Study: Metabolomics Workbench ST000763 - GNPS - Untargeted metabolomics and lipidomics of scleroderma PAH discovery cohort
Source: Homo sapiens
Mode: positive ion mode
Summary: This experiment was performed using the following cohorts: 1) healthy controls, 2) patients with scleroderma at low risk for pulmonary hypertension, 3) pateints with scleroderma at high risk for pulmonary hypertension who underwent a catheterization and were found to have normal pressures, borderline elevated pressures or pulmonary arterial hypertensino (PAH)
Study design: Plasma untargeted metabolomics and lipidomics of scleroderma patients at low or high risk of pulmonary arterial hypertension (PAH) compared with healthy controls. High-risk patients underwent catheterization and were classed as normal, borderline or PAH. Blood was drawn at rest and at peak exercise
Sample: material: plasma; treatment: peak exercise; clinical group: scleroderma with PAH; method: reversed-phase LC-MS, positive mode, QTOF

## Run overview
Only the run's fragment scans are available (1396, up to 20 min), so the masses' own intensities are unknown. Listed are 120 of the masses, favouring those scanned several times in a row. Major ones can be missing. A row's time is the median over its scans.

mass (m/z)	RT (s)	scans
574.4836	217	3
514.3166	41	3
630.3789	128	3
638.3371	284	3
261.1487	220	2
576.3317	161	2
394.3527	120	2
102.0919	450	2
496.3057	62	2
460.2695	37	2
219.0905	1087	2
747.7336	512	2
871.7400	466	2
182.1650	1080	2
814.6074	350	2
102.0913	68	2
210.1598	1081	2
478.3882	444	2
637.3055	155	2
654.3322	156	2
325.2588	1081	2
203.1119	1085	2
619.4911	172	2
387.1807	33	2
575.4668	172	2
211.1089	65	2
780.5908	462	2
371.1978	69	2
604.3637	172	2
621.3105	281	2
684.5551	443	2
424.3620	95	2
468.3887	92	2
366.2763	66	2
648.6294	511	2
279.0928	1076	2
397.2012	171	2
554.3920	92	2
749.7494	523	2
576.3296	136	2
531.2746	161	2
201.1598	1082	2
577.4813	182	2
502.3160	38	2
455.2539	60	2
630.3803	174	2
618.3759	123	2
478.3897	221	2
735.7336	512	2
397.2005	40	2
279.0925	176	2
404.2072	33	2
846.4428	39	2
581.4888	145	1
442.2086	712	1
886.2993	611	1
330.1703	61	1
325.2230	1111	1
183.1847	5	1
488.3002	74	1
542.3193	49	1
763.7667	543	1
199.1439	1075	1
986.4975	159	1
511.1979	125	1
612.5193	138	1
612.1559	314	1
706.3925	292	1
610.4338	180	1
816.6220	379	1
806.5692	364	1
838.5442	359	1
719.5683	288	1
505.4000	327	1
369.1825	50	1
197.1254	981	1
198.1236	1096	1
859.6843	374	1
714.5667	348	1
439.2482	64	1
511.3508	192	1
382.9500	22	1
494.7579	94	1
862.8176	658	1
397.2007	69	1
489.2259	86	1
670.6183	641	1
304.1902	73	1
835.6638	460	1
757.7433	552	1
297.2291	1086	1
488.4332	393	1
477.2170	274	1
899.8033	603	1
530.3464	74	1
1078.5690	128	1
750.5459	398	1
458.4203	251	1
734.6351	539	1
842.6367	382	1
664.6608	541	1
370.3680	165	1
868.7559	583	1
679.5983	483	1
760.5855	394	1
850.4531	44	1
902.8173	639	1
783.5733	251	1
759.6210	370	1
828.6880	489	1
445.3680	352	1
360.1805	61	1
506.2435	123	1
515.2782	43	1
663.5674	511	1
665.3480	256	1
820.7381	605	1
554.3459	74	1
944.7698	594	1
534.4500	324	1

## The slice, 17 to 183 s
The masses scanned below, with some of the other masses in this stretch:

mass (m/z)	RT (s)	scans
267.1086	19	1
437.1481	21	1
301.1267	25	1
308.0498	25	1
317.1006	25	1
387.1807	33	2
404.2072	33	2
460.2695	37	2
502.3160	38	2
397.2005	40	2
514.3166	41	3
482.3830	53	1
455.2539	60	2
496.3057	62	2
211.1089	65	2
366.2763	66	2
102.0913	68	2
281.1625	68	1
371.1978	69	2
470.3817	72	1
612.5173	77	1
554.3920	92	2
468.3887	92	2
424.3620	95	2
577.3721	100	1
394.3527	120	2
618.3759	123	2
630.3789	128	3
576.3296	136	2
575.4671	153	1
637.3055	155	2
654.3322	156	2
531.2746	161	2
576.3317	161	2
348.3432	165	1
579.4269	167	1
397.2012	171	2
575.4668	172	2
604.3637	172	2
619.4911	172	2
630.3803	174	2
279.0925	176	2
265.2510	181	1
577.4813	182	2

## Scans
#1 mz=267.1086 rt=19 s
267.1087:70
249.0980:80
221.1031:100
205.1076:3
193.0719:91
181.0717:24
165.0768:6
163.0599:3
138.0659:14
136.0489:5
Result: [M+H]+, C11H14N4O4, Cn1cnc2c1c(=O)n(CCCC(=O)O)c(=O)n2C, 1-(3-carboxypropyl)-3,7-dimethylxanthine [level 2].
Fragment ions: m/z 267.1087 C11H15N4O4+ (precursor); m/z 249.0980 C11H13N4O3+ (H2O lost); m/z 221.1031 C10H13N4O2+ (CH2O2 lost); m/z 205.1076 C10H13N4O+ (CH2O3 lost); m/z 193.0719 C8H9N4O2+ (piece *Cn1c(=O)c2c(ncn2C)n(C)c1=O); m/z 181.0717 C7H9N4O2+ (piece *n1c(=O)c2c(ncn2C)n(C)c1=O); m/z 165.0768 C7H9N4O+; m/z 138.0659 C6H8N3O+

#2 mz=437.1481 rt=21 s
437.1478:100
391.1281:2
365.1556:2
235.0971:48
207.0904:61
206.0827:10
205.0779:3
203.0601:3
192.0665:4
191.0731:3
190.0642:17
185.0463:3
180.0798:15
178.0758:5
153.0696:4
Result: Losartan carboxylic acid, C22H21ClN6O2, [M+H]+, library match (level 2). SMILES CCCCc1nc(Cl)c(C(=O)O)n1Cc1ccc(-c2ccccc2-c2nn[nH]n2)cc1.
Fragment ions: m/z 437.1478 C22H22ClN6O2+ (precursor); m/z 205.0779 C13H14Cl+; m/z 153.0696 C12H9+

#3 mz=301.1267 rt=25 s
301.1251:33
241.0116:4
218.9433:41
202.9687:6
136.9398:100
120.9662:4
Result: The ion is C13H18N4NaO3+. This ion alone may not settle the call. Some main peaks are unassigned, so the spectrum may be mixed.

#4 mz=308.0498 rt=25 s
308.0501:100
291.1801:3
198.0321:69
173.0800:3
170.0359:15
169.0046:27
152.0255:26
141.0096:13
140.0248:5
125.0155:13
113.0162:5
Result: Putatively Clopidogrel carboxylic acid (C15H14ClNO2S, [M+H]+): Clc1ccccc1C(C(=O)O)N1CCc2sccc2C1 Isomers are not excluded.
Fragment ions: m/z 308.0501 C15H15ClNO2S+ (precursor); m/z 198.0321 C9H9ClNO2+; m/z 170.0359 C8H9ClNO+; m/z 169.0046 C8H6ClO2+ (piece *C(C(=O)O)c1ccccc1Cl); m/z 152.0255 C8H7ClN+; m/z 141.0096 C7H6ClO+; m/z 125.0155 C7H6Cl+ chlorobenzyl; m/z 113.0162 C6H6Cl+ (piece *c1ccccc1Cl)

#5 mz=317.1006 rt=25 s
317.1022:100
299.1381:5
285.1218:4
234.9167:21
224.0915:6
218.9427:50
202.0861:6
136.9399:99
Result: Ion formula probably C13H18KN4O3+. This ion alone may not settle the call. Some main peaks are unassigned, so the spectrum may be mixed.

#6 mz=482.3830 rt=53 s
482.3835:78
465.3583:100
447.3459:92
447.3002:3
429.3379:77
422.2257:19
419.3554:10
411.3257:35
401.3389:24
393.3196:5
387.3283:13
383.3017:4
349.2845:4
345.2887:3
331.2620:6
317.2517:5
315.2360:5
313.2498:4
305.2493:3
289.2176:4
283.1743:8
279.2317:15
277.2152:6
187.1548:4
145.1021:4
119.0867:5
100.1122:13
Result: The ion is C28H52NO5+. (p = 0.93).
Fragment ions: m/z 482.3835 C28H52NO5+ (precursor); m/z 465.3583 C28H49O5+ (NH3 lost); m/z 447.3459 C28H47O4+ (H2O + NH3 lost); m/z 429.3379 C28H45O3+ (2 H2O + NH3 lost); m/z 411.3257 C28H43O2+; m/z 387.3283 C26H43O2+; m/z 279.2317 C18H31O2+; m/z 277.2152 C18H29O2+; m/z 145.1021 C11H13+

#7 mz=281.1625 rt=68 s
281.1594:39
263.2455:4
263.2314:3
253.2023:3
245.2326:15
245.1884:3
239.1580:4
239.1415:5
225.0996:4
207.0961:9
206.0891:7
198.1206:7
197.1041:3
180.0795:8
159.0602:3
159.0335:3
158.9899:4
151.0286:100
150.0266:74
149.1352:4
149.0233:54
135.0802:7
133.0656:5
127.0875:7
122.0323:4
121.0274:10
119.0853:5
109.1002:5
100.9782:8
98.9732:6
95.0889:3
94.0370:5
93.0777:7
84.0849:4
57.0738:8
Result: Fragments with one fitting formula: 127.0875 C6H11N2O+, 119.0853 C9H11+.

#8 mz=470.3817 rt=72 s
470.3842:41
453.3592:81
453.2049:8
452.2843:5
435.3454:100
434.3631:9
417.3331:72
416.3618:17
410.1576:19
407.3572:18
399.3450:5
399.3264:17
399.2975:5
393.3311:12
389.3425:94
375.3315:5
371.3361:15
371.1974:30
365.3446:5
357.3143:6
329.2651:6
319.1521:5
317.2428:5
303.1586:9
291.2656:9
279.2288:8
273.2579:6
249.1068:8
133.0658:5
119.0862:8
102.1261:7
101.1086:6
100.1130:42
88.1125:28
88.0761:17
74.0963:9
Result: The ion is C27H52NO5+. (p = 0.94).
Fragment ions: m/z 470.3842 C27H52NO5+ (precursor); m/z 453.3592 C27H49O5+ (NH3 lost); m/z 435.3454 C27H47O4+ (H2O + NH3 lost); m/z 434.3631 C27H48NO3+ (2 H2O lost); m/z 399.3450 C24H47O4+ (C3H5NO lost); m/z 399.3264 C27H43O2+; m/z 389.3425 C26H45O2+; m/z 357.3143 C25H41O+; m/z 133.0658 C9H9O+; m/z 119.0862 C9H11+

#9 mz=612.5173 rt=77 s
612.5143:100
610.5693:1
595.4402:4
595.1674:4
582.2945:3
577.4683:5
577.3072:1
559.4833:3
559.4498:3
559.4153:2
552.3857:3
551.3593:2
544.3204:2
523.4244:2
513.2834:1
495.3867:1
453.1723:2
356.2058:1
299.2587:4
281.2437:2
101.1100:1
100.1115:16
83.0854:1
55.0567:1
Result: Fragments with one fitting formula: 100.1115 C6H14N+, 83.0854 C6H11+.

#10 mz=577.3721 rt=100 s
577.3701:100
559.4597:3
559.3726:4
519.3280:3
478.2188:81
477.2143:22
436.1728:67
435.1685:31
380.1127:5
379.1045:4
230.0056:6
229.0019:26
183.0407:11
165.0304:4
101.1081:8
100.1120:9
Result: Ion formula probably C28H58KO9+. This ion alone may not settle the call.

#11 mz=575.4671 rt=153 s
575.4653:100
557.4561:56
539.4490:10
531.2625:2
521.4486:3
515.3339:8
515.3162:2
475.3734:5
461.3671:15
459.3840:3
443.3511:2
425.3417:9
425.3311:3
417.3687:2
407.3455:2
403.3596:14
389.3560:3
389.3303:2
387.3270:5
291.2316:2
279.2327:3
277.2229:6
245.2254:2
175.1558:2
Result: The ion is C36H63O5+. This ion alone may not settle the call. (p = 0.91).
Fragment ions: m/z 575.4653 C36H63O5+ (precursor); m/z 557.4561 C36H61O4+ (H2O lost); m/z 539.4490 C36H59O3+ (2 H2O lost); m/z 459.3840 C30H51O3+; m/z 403.3596 C27H47O2+; m/z 387.3270 C26H43O2+; m/z 279.2327 C18H31O2+

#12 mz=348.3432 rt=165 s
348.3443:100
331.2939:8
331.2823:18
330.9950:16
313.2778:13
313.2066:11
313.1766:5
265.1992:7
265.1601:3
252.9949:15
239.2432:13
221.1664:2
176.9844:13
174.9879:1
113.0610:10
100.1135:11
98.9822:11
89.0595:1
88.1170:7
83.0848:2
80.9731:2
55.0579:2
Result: Fragments with one fitting formula: 89.0595 C4H9O2+, 83.0848 C6H11+.

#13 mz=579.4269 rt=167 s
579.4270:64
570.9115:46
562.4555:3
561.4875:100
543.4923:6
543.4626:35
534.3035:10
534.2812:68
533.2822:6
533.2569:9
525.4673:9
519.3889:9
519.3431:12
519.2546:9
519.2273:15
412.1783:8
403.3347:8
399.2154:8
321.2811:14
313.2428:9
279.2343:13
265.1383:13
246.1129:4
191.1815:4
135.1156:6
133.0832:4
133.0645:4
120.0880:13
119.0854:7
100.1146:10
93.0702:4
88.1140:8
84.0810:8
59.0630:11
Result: Fragments with one fitting formula: 119.0854 C9H11+, 84.0810 C5H10N+.

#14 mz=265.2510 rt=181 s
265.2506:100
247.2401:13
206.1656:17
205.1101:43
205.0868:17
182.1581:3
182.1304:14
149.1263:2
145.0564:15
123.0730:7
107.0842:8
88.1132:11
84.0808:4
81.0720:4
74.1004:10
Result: Precursor loses H2O to 247.2401.

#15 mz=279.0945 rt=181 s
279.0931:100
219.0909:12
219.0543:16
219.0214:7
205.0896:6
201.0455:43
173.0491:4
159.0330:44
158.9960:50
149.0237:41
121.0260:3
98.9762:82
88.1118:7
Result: The ion is C18H16OP+. Some main peaks are unassigned, so the spectrum may be mixed.

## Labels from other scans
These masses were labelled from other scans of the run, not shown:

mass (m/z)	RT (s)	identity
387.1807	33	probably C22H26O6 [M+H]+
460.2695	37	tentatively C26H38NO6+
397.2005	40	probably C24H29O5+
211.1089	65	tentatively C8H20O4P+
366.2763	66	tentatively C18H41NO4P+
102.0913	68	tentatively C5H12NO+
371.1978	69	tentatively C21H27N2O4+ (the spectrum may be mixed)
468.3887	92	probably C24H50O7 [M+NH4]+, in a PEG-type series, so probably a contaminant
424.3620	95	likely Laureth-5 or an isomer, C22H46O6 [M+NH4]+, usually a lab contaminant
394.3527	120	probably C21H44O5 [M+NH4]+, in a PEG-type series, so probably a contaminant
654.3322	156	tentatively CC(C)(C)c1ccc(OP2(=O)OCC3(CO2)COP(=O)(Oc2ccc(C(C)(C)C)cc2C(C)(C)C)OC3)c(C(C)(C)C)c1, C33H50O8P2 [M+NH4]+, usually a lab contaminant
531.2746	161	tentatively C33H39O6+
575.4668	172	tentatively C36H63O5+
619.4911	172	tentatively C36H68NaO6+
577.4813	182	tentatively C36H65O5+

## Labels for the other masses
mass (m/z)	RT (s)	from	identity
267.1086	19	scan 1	putatively 1-(3-carboxypropyl)-3,7-dimethylxanthine, C11H14N4O4 [M+H]+
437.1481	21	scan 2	putatively Losartan carboxylic acid, C22H21ClN6O2 [M+H]+
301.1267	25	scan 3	probably C13H18N4NaO3+ (the spectrum may be mixed)
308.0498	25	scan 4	putatively Clopidogrel carboxylic acid, C15H14ClNO2S [M+H]+
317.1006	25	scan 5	tentatively C13H18KN4O3+ (the spectrum may be mixed)
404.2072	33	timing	probably [M+NH4]+ of the molecule that gives 387.1807 (C22H26O6)
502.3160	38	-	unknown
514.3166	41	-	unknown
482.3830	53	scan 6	C28H52NO5+
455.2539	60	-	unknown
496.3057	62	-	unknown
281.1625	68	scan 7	unknown
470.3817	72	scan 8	C27H52NO5+
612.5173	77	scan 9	unknown
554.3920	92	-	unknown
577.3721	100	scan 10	tentatively C28H58KO9+
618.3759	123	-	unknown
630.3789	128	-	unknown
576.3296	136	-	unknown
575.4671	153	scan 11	probably C36H63O5+
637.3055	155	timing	probably [M+H]+ of the molecule that gives 654.3322 (C33H50O8P2), usually a lab contaminant
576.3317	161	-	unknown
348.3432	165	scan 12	unknown
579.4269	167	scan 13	unknown
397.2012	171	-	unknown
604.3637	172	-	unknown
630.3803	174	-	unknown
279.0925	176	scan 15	probably C18H16OP+ (the spectrum may be mixed)
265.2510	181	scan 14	unknown

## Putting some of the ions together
- At 33 s, 2 masses probably come from one molecule, C22H26O6: 387.1807 [M+H]+ and 404.2072 [M+NH4]+.
- At 156 s, 2 masses probably come from one molecule, tentatively CC(C)(C)c1ccc(OP2(=O)OCC3(CO2)COP(=O)(Oc2ccc(C(C)(C)C)cc2C(C)(C)C)OC3)c(C(C)(C)C)c1 (C33H50O8P2), usually a lab contaminant: 654.3322 [M+NH4]+ and 637.3055 [M+H]+.